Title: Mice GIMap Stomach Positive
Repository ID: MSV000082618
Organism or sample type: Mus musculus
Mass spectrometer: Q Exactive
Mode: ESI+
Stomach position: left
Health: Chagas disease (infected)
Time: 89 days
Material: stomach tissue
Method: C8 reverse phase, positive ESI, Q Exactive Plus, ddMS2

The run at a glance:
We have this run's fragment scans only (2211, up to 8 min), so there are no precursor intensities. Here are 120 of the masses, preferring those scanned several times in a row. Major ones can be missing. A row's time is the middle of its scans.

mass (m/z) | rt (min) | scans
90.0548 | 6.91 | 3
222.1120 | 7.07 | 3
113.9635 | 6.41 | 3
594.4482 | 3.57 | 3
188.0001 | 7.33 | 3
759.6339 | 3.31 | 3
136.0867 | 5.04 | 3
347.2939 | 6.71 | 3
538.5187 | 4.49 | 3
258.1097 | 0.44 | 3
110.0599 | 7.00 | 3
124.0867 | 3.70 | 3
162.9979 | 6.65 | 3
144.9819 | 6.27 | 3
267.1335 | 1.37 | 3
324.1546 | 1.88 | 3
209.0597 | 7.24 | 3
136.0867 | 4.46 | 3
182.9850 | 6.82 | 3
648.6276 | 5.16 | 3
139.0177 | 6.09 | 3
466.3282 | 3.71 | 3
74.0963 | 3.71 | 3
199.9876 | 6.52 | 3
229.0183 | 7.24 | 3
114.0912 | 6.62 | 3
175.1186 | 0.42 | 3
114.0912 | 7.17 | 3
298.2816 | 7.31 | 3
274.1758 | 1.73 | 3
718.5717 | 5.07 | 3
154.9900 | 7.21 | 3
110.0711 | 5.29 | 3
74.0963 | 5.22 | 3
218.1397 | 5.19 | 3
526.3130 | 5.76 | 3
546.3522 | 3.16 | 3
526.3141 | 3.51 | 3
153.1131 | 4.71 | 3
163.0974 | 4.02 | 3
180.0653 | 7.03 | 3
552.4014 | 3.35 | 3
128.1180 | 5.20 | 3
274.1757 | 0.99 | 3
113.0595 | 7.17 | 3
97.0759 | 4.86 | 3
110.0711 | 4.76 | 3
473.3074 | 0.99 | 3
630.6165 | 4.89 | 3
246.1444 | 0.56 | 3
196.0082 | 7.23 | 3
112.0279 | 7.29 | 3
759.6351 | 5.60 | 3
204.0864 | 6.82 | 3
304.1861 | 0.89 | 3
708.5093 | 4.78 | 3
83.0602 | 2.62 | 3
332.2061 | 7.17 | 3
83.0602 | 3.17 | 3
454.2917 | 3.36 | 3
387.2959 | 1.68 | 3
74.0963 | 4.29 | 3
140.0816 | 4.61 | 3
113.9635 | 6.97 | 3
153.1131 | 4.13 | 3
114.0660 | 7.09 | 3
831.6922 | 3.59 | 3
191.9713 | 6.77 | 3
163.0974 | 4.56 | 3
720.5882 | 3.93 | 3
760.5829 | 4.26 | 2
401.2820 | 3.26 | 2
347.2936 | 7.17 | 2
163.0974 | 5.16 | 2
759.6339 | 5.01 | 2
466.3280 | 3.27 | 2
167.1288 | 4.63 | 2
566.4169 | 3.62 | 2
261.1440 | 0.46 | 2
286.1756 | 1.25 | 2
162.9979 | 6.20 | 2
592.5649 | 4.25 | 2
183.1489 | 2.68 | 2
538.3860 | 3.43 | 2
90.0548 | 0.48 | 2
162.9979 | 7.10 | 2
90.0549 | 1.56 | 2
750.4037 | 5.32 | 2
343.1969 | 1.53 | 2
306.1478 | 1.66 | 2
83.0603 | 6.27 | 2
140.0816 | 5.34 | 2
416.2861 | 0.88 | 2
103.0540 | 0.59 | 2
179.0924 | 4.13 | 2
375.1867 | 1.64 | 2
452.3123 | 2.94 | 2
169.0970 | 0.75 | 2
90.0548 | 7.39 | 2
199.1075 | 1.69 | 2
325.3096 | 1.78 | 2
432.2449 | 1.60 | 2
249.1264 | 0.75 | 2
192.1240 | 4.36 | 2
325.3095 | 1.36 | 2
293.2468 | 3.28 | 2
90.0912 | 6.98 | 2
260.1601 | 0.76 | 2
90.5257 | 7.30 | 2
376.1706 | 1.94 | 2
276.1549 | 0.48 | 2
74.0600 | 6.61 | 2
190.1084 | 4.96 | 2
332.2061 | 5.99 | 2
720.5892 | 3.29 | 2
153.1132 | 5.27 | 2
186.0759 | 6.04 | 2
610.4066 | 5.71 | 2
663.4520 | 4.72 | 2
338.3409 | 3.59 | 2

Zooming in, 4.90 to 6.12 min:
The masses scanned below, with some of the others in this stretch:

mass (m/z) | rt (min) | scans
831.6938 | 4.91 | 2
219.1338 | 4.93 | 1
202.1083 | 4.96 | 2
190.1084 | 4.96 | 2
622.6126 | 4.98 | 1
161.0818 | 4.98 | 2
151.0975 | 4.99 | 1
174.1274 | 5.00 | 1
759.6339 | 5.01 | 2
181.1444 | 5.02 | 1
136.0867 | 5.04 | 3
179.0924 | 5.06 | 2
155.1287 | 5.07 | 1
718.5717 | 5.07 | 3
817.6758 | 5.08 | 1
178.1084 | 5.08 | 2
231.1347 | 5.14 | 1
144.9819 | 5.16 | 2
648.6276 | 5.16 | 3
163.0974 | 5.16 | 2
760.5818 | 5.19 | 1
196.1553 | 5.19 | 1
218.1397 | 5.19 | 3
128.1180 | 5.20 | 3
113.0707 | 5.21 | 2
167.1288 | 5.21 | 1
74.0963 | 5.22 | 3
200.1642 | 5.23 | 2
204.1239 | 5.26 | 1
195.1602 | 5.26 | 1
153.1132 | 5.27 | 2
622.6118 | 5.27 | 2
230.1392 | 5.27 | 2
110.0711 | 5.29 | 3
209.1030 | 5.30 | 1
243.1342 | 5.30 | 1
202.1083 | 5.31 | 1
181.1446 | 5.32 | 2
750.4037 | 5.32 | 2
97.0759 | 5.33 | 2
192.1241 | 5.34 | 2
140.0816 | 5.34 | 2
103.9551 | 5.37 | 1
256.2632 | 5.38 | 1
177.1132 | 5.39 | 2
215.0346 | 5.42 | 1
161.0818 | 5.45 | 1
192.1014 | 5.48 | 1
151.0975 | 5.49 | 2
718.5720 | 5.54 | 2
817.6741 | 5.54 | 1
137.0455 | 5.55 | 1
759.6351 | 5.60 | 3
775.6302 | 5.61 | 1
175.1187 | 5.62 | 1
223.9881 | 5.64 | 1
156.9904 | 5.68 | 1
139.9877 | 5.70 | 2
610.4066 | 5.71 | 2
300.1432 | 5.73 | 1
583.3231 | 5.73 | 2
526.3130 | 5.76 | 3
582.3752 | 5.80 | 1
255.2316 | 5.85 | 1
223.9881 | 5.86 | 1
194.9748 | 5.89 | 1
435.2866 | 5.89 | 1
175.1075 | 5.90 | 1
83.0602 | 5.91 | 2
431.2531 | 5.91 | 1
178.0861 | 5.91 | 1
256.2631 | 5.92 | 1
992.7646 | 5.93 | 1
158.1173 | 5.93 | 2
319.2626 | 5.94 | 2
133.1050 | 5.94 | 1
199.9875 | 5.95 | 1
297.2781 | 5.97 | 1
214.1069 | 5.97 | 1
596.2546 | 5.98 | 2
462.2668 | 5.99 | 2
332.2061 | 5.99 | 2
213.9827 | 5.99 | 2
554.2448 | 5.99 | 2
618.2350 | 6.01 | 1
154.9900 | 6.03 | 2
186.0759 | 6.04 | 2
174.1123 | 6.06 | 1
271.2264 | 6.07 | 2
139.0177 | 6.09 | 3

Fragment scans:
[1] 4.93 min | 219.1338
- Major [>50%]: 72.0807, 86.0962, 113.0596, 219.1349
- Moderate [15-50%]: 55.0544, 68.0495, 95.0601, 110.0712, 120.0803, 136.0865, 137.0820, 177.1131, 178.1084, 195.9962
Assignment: Ion formula probably C10H15N6+. This spectrum alone may not be enough to confirm it. Confidence 0.76.
Fragment ions: 55.0544 C4H7+; 68.0495 C4H6N+; 72.0807 C4H10N+; 86.0962 C5H12N+; 95.0601 C5H7N2+; 110.0712 C5H8N3+; 136.0865 C7H10N3+; 137.0820 C6H9N4+; 178.1084 C8H12N5+; 219.1349 C10H15N6+ (precursor)

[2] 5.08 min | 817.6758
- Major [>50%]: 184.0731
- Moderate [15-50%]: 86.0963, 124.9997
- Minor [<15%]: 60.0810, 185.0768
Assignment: Low-mass fragments fit 86.0963 C5H12N+, 60.0810 C3H10N+. No formula scored well. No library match.

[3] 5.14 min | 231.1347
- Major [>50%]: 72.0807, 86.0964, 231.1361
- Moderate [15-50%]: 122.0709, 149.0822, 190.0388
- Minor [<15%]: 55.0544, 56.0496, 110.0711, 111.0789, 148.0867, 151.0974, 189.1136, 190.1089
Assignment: Ion formula probably C11H15N6+. Another ion of the same compound would help confirm this. Confidence 0.70.
Fragment ions: 55.0544 C4H7+; 56.0496 C3H6N+; 72.0807 C4H10N+; 86.0964 C5H12N+; 110.0711 C5H8N3+; 122.0709 C6H8N3+; 148.0867 C8H10N3+; 149.0822 C7H9N4+; 151.0974 C7H11N4+; 189.1136 C10H13N4+; 190.1089 C9H12N5+; 231.1361 C11H15N6+ (precursor)

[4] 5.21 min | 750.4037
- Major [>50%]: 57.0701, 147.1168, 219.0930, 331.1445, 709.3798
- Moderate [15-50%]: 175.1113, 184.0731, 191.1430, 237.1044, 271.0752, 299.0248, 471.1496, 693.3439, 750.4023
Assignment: Low-mass fragments fit 147.1168 C11H15+, 57.0701 C4H9+. No formula scored well. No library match.

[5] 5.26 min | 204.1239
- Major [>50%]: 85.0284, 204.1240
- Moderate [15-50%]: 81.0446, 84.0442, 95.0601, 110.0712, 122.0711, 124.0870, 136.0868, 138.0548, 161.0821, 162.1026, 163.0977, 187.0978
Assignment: Ion formula probably C10H14N5+. Confidence 0.66.
Fragment ions: 81.0446 C4H5N2+; 95.0601 C5H7N2+; 110.0712 C5H8N3+; 122.0711 C6H8N3+; 124.0870 C6H10N3+; 136.0868 C7H10N3+; 161.0821 C8H9N4+; 162.1026 C9H12N3+; 163.0977 C8H11N4+; 187.0978 C10H11N4+; 204.1240 C10H14N5+ (precursor)

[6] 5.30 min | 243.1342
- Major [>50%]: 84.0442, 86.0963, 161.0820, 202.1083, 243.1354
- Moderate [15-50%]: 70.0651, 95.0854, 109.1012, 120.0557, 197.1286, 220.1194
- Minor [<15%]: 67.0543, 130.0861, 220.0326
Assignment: Ion formula probably C12H15N6+. Another ion of the same compound would help confirm this. Confidence 0.54.
Fragment ions: 67.0543 C5H7+; 70.0651 C4H8N+; 95.0854 C7H11+; 109.1012 C8H13+; 120.0557 C6H6N3+; 161.0820 C8H9N4+; 202.1083 C10H12N5+; 243.1354 C12H15N6+ (precursor)

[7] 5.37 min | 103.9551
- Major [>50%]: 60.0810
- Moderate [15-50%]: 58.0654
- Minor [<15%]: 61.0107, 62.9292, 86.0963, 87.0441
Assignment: No formula scored well. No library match.

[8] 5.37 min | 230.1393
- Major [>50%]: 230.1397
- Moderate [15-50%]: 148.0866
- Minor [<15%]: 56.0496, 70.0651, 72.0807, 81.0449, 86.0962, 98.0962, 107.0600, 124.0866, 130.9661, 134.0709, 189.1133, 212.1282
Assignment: Composition C12H16N5+; not identified further. This scan alone may not settle the call. Confidence 0.94.
Fragment ions: 56.0496 C3H6N+; 70.0651 C4H8N+; 72.0807 C4H10N+; 81.0449 C4H5N2+; 86.0962 C5H12N+; 98.0962 C6H12N+; 107.0600 C6H7N2+; 124.0866 C6H10N3+; 134.0709 C7H8N3+; 148.0866 C8H10N3+; 189.1133 C10H13N4+; 230.1397 C12H16N5+ (precursor)

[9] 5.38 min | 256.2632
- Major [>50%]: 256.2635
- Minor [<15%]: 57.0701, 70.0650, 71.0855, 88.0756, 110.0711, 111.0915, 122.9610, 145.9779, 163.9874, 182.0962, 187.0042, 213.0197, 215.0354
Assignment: C16H34NO+; most likely C16H33NO as [M+H]+. No structure assigned.

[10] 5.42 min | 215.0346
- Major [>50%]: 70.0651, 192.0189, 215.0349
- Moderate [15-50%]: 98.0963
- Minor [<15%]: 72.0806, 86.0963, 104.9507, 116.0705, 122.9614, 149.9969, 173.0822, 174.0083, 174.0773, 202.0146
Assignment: Probably not a sample metabolite as such: iron adduct ion, FeC6H13N3O2+. Confidence 0.89.

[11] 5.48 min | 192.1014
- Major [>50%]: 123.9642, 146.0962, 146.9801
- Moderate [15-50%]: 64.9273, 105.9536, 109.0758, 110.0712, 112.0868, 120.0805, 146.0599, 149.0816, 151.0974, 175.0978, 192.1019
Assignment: Ion formula probably C11H14NO2+.

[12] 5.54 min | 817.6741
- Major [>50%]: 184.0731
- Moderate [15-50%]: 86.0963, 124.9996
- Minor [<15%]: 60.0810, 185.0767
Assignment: Low-mass fragments fit 86.0963 C5H12N+, 60.0810 C3H10N+. No formula scored well. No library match.

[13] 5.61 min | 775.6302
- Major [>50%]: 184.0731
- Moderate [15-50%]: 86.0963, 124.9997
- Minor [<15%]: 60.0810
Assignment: Likely the lipid SM 38:1;O3 (C43H88N2O7P, [M]+). Confidence 0.83.
Fragment ions: 60.0810 C3H10N+; 86.0963 C5H12N+; 124.9997 C2H6O4P+; 184.0731 C5H15NO4P+

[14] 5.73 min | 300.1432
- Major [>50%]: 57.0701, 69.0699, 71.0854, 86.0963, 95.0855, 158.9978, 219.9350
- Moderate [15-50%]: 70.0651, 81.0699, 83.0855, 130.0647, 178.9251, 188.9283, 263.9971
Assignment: Low-mass fragments fit 130.0647 C9H8N+, 95.0855 C7H11+, 86.0963 C5H12N+, 83.0855 C6H11+, 81.0699 C6H9+, 71.0854 C5H11+, 70.0651 C4H8N+, 69.0699 C5H9+, 57.0701 C4H9+. Often a marker: 130.0647 (indole methylene), 70.0651 (proline immonium); isomers are possible. No formula scored well. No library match.

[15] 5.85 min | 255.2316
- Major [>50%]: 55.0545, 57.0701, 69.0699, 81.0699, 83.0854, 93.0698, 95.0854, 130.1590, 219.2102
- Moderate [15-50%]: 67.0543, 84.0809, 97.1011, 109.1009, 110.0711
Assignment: Mass differences fit 2 H2O to 219.2102. Low-mass fragments fit 109.1009 C8H13+, 97.1011 C7H13+, 95.0854 C7H11+, 83.0854 C6H11+, 81.0699 C6H9+, 69.0699 C5H9+, 67.0543 C5H7+, 57.0701 C4H9+, 55.0545 C4H7+. No formula scored well. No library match.

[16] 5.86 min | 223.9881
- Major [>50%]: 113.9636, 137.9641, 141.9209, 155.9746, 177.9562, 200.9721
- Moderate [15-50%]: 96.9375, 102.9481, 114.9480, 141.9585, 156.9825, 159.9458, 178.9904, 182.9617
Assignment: Likely inorganic or metal-containing ion. Confidence 0.80.

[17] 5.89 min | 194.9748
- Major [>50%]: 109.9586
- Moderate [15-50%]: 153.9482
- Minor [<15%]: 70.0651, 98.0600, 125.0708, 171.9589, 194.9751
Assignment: Likely inorganic or metal-containing ion. This scan alone may not settle the call. Confidence 0.78.

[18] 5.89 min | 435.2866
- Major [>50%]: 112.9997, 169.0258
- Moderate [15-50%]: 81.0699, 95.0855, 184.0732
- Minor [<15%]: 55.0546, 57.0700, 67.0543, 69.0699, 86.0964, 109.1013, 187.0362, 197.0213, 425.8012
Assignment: Low-mass fragments fit 109.1013 C8H13+, 95.0855 C7H11+, 86.0964 C5H12N+, 81.0699 C6H9+, 69.0699 C5H9+, 67.0543 C5H7+, 57.0700 C4H9+, 55.0546 C4H7+. No formula scored well. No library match.

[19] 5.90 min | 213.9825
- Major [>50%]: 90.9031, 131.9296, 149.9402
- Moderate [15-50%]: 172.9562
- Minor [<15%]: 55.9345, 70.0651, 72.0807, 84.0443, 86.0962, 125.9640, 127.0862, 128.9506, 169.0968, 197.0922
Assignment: Likely inorganic or metal-containing ion. Confidence 0.80.

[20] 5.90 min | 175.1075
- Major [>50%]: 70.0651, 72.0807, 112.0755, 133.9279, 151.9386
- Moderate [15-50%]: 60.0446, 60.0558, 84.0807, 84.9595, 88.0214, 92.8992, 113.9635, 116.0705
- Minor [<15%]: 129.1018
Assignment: C7H15N2O3+; most likely C7H14N2O3 as [M+H]+. No structure assigned. Confidence 0.83.
Fragment ions: 60.0446 C2H6NO+; 70.0651 C4H8N+; 72.0807 C4H10N+; 84.0807 C5H10N+; 112.0755 C6H10NO+; 116.0705 C5H10NO2+; 129.1018 C6H13N2O+

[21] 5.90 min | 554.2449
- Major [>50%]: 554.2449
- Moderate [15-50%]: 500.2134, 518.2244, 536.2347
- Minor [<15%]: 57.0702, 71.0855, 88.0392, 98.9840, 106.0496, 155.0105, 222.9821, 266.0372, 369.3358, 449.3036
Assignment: Mass differences fit H2O to 536.2347, 2 H2O to 518.2244, 3 H2O to 500.2134. Low-mass fragments fit 106.0496 C3H8NO3+, 88.0392 C3H6NO2+, 71.0855 C5H11+, 57.0702 C4H9+. Ranked ion formulas (unconfirmed): C24H46NO7P2S+, score 0.10. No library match.

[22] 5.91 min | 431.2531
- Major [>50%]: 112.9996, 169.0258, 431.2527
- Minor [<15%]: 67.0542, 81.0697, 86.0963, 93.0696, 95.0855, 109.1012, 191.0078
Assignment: Low-mass fragments fit 109.1012 C8H13+, 95.0855 C7H11+, 93.0696 C7H9+, 86.0963 C5H12N+, 81.0697 C6H9+, 67.0542 C5H7+. No formula scored well. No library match.

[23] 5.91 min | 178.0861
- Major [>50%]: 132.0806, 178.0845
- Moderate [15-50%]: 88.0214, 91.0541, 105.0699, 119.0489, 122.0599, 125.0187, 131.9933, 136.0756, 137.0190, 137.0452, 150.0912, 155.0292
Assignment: C10H12NO2+; most likely C10H11NO2 as [M+H]+. No structure assigned. Confidence 0.77.
Fragment ions: 91.0541 C7H7+; 105.0699 C8H9+; 119.0489 C8H7O+; 122.0599 C7H8NO+; 132.0806 C9H10N+; 136.0756 C8H10NO+; 150.0912 C9H12NO+; 178.0845 C10H12NO2+ (precursor)

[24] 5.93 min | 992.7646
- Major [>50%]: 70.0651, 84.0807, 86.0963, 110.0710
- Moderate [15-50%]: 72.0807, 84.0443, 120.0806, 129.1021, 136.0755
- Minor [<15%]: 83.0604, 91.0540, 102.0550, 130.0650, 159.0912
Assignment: Low-mass fragments fit 159.0912 C10H11N2+, 136.0755 C8H10NO+, 130.0650 C9H8N+, 129.1021 C6H13N2O+, 120.0806 C8H10N+, 110.0710 C5H8N3+, 102.0550 C4H8NO2+, 91.0540 C7H7+, 86.0963 C5H12N+, 84.0807 C5H10N+, 84.0443 C4H6NO+, 83.0604 C4H7N2+, 72.0807 C4H10N+, 70.0651 C4H8N+. Often a marker: 136.0755 (tyrosine immonium), 120.0806 (phenylalanine immonium), 110.0710 (histidine immonium); isomers are possible. No formula scored well. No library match.

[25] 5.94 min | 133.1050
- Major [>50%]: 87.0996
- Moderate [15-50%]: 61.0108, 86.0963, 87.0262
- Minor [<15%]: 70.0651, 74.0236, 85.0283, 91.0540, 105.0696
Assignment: Composition C6H14NO2+; not identified further. The selected precursor is its M+1 isotope peak.

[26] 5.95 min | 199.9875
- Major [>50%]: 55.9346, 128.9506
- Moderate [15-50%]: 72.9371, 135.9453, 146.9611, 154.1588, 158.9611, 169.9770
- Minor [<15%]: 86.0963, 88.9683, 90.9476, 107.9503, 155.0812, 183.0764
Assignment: Likely inorganic or metal-containing ion. Confidence 0.80.

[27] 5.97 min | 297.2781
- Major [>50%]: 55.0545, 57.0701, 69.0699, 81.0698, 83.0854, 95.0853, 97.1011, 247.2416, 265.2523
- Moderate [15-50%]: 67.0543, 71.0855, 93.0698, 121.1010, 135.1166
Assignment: A weak lead: FA 18:1 methyl ester, C19H36O2, [M+H]+. Confidence 0.65.
Fragment ions: 55.0545 C4H7+; 57.0701 C4H9+; 67.0543 C5H7+; 69.0699 C5H9+; 71.0855 C5H11+; 81.0698 C6H9+; 83.0854 C6H11+; 93.0698 C7H9+; 95.0853 C7H11+; 97.1011 C7H13+; 121.1010 C9H13+; 135.1166 C10H15+; 247.2416 C18H31+; 265.2523 C18H33O+

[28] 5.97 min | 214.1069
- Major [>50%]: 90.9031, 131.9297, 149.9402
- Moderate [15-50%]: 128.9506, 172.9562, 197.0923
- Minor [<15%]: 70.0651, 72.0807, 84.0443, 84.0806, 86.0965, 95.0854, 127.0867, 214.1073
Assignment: Ion formula probably C10H16NO4+. Some main peaks are unassigned, so the spectrum may be mixed.

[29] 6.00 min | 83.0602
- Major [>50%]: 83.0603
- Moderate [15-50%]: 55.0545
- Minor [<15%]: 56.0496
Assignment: C4H7N2+; most likely C4H6N2 as [M+H]+. No structure assigned.

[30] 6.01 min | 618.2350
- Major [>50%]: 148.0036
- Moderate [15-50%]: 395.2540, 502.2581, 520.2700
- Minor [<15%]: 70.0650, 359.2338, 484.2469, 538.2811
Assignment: Tentatively 3-Sulfocholyltaurine, CC(CCC(=O)NCCS(=O)(=O)O)C1CCC2C3C(O)CC4CC(OS(=O)(=O)O)CCC4(C)C3CC(O)C12C or a related isomer (C26H45NO10S2, [M+Na]+). Confidence 0.52. Likely class: Steroids and steroid derivatives.
Candidates for C26H45NO10S2 [M+Na]+, with the chance of each: 3-Sulfocholyltaurine, CC(CCC(=O)NCCS(=O)(=O)O)C1CCC2C3C(O)CC4CC(OS(=O)(=O)O)CCC4(C)C3CC(O)C12C 14%; CC(CCC(=O)NCCS(=O)(=O)O)C1CCC2C3C(OS(=O)(=O)O)CC4CC(O)CCC4(C)C3CC(O)C12C 9%; CC(CCC(=O)NCCS(=O)(=O)O)C1CCC2C3C(OS(=O)(=O)O)C(O)C4CC(O)CCC4(C)C3CCC12C 7%; not listed 70%
Fragment ions: 70.0650 C4H8N+; 520.2700 C26H43NNaO6S+; 538.2811 C26H45NNaO7S+

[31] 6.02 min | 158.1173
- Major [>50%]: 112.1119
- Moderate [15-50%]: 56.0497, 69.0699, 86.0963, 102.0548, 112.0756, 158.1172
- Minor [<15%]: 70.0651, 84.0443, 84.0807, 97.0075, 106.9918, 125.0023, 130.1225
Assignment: C8H16NO2+; most likely C8H15NO2 as [M+H]+. No structure assigned. Confidence 0.85.
Candidates for C8H15NO2 [M+H]+, with the chance of each: 2-(ethenylamino)-4-methylpentanoic acid, C=CNC(CC(C)C)C(=O)O 13%; 2-methyl-4-(2-methylpropyl)-1,3-oxazolidin-5-one, CC(C)CC1NC(C)OC1=O 4%; not listed 83%
Fragment ions: 56.0497 C3H6N+; 69.0699 C5H9+; 70.0651 C4H8N+; 84.0443 C4H6NO+; 84.0807 C5H10N+; 86.0963 C5H12N+; 102.0548 C4H8NO2+; 112.0756 C6H10NO+; 112.1119 C7H14N+; 130.1225 C7H16NO+; 158.1172 C8H16NO2+ (precursor)

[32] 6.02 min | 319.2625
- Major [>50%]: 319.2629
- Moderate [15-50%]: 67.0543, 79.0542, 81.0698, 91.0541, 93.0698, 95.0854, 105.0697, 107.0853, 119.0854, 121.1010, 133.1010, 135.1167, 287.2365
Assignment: A weak lead: FA 20:3;O methyl ester, C21H36O3, [M+H-H2O]+. Confidence 0.74.
Fragment ions: 67.0543 C5H7+; 79.0542 C6H7+; 81.0698 C6H9+; 91.0541 C7H7+; 93.0698 C7H9+; 95.0854 C7H11+; 105.0697 C8H9+; 107.0853 C8H11+; 119.0854 C9H11+; 121.1010 C9H13+; 133.1010 C10H13+; 135.1167 C10H15+; 287.2365 C20H31O+; 319.2629 C21H35O2+ (precursor)

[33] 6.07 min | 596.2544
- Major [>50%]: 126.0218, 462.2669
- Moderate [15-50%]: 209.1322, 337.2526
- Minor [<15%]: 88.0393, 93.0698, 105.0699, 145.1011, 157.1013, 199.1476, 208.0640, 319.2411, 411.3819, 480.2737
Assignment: Comes out with scan 30, and together they fit one molecule, C26H45NO10S2, as [M+Na]+ there and [M+H]+ here. The ion is then C26H46NO10S2+.
Fragment ions: 88.0393 C3H6NO2+; 93.0698 C7H9+; 105.0699 C8H9+; 126.0218 C2H8NO3S+; 145.1011 C11H13+; 157.1013 C12H13+; 199.1476 C15H19+; 208.0640 C7H14NO4S+; 209.1322 C16H17+; 319.2411 C24H31+; 337.2526 C24H33O+

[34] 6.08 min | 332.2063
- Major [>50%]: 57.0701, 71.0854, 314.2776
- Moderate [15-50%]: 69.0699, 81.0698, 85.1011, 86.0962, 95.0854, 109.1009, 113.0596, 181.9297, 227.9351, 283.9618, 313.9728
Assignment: Low-mass fragments fit 113.0596 C6H9O2+, 109.1009 C8H13+, 95.0854 C7H11+, 86.0962 C5H12N+, 85.1011 C6H13+, 81.0698 C6H9+, 71.0854 C5H11+, 69.0699 C5H9+, 57.0701 C4H9+. Often a marker: 86.0962 (leucine or isoleucine immonium); isomers are possible. No formula scored well. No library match.

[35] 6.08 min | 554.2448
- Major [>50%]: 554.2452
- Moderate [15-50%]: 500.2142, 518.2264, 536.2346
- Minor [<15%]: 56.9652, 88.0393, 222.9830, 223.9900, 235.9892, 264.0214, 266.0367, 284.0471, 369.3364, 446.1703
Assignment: Mass differences fit H2O to 536.2346, 3 H2O to 500.2142. Low-mass fragments fit 88.0393 C3H6NO2+. No formula scored well. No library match.

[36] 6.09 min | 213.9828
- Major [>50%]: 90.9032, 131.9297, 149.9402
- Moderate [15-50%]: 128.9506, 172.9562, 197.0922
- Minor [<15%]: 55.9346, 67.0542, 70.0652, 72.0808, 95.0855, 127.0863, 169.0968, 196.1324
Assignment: Likely inorganic or metal-containing ion. Confidence 0.80.

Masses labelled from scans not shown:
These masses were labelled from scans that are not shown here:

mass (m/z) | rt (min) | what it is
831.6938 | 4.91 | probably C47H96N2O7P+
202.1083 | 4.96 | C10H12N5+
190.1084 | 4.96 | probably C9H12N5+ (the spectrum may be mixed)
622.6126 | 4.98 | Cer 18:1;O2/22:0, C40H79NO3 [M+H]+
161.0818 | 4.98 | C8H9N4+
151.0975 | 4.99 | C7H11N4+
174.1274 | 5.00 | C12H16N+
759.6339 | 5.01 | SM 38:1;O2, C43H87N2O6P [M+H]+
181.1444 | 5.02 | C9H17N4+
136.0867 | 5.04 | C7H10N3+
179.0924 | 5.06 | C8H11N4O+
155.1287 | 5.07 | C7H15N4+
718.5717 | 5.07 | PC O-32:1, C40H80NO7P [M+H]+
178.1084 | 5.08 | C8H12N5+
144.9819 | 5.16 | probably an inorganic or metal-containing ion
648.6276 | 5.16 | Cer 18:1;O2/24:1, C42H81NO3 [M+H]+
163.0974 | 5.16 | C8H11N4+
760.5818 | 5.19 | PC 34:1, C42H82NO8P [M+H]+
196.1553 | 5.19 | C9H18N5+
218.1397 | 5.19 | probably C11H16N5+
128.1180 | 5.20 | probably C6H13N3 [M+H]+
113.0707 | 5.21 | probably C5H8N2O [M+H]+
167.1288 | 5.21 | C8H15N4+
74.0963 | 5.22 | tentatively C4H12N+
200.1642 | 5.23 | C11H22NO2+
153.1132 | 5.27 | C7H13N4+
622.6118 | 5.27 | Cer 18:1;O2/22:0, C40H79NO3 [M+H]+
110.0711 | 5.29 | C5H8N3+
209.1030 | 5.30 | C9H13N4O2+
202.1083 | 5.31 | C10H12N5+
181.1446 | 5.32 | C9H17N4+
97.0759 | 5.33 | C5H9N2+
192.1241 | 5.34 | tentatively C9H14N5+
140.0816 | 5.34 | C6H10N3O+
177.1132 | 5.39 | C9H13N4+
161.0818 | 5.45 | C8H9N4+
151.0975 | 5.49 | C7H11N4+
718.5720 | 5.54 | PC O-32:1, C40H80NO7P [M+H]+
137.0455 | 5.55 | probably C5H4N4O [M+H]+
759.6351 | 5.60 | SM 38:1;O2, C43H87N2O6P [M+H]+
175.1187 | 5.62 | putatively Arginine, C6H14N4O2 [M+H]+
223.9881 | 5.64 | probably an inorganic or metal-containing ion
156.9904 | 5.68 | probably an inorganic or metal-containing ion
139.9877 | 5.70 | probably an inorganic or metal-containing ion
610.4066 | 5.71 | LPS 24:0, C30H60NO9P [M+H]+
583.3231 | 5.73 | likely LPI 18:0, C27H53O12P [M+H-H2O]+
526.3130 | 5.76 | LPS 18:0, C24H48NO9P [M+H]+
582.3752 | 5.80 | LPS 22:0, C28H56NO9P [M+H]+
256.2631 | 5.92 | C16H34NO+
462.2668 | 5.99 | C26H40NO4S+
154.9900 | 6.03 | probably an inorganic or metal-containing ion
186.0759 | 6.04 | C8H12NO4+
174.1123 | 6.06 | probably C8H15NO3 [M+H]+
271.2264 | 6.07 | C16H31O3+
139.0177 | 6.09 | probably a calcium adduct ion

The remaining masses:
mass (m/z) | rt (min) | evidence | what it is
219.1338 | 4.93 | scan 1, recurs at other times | tentatively C10H15N6+ (perhaps background, or a peak's tail)
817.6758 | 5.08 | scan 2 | not assigned
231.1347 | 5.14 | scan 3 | tentatively C11H15N6+
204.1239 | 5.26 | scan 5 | tentatively C10H14N5+
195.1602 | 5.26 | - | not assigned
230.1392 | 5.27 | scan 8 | probably C12H16N5+
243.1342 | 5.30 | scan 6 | tentatively C12H15N6+
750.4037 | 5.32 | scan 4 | not assigned
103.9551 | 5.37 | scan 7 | not assigned
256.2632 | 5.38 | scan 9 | probably C16H33NO [M+H]+
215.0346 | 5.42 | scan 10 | probably an iron adduct ion
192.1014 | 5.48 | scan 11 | tentatively C11H14NO2+
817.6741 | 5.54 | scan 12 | not assigned
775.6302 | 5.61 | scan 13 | likely SM 38:1;O3, C43H88N2O7P [M]+
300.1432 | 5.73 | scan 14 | not assigned
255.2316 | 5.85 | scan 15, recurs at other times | not assigned (perhaps background, or a peak's tail)
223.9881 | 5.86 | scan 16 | probably an inorganic or metal-containing ion
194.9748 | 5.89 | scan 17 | probably an inorganic or metal-containing ion
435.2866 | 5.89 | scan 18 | not assigned
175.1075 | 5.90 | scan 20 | probably C7H14N2O3 [M+H]+
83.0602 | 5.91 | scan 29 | probably C4H6N2 [M+H]+
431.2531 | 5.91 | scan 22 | not assigned
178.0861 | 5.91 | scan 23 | probably C10H11NO2 [M+H]+
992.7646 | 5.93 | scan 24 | not assigned
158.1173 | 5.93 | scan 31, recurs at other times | probably C8H15NO2 [M+H]+ (perhaps background, or a peak's tail)
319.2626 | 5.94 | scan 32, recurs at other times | tentatively FA 20:3;O methyl ester, C21H36O3 [M+H-H2O]+ (perhaps background, or a peak's tail)
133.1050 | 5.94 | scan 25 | perhaps an isotope peak of C6H14NO2+
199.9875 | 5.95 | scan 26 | probably an inorganic or metal-containing ion
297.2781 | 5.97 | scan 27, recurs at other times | tentatively FA 18:1 methyl ester, C19H36O2 [M+H]+ (perhaps background, or a peak's tail)
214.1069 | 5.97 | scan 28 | tentatively C10H16NO4+ (the spectrum may be mixed)
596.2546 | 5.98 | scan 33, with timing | probably [M+H]+ of the molecule that gives 618.2350 (tentatively 3-Sulfocholyltaurine or an isomer)
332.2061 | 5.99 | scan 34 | not assigned
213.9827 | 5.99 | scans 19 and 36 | probably an inorganic or metal-containing ion
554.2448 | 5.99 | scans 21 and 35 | not assigned
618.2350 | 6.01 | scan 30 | tentatively 3-Sulfocholyltaurine or an isomer, C26H45NO10S2 [M+Na]+

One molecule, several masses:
- At 6.01 min, 2 masses probably come from one molecule, tentatively 3-Sulfocholyltaurine or an isomer (C26H45NO10S2): 618.2350 [M+Na]+ and 596.2546 [M+H]+.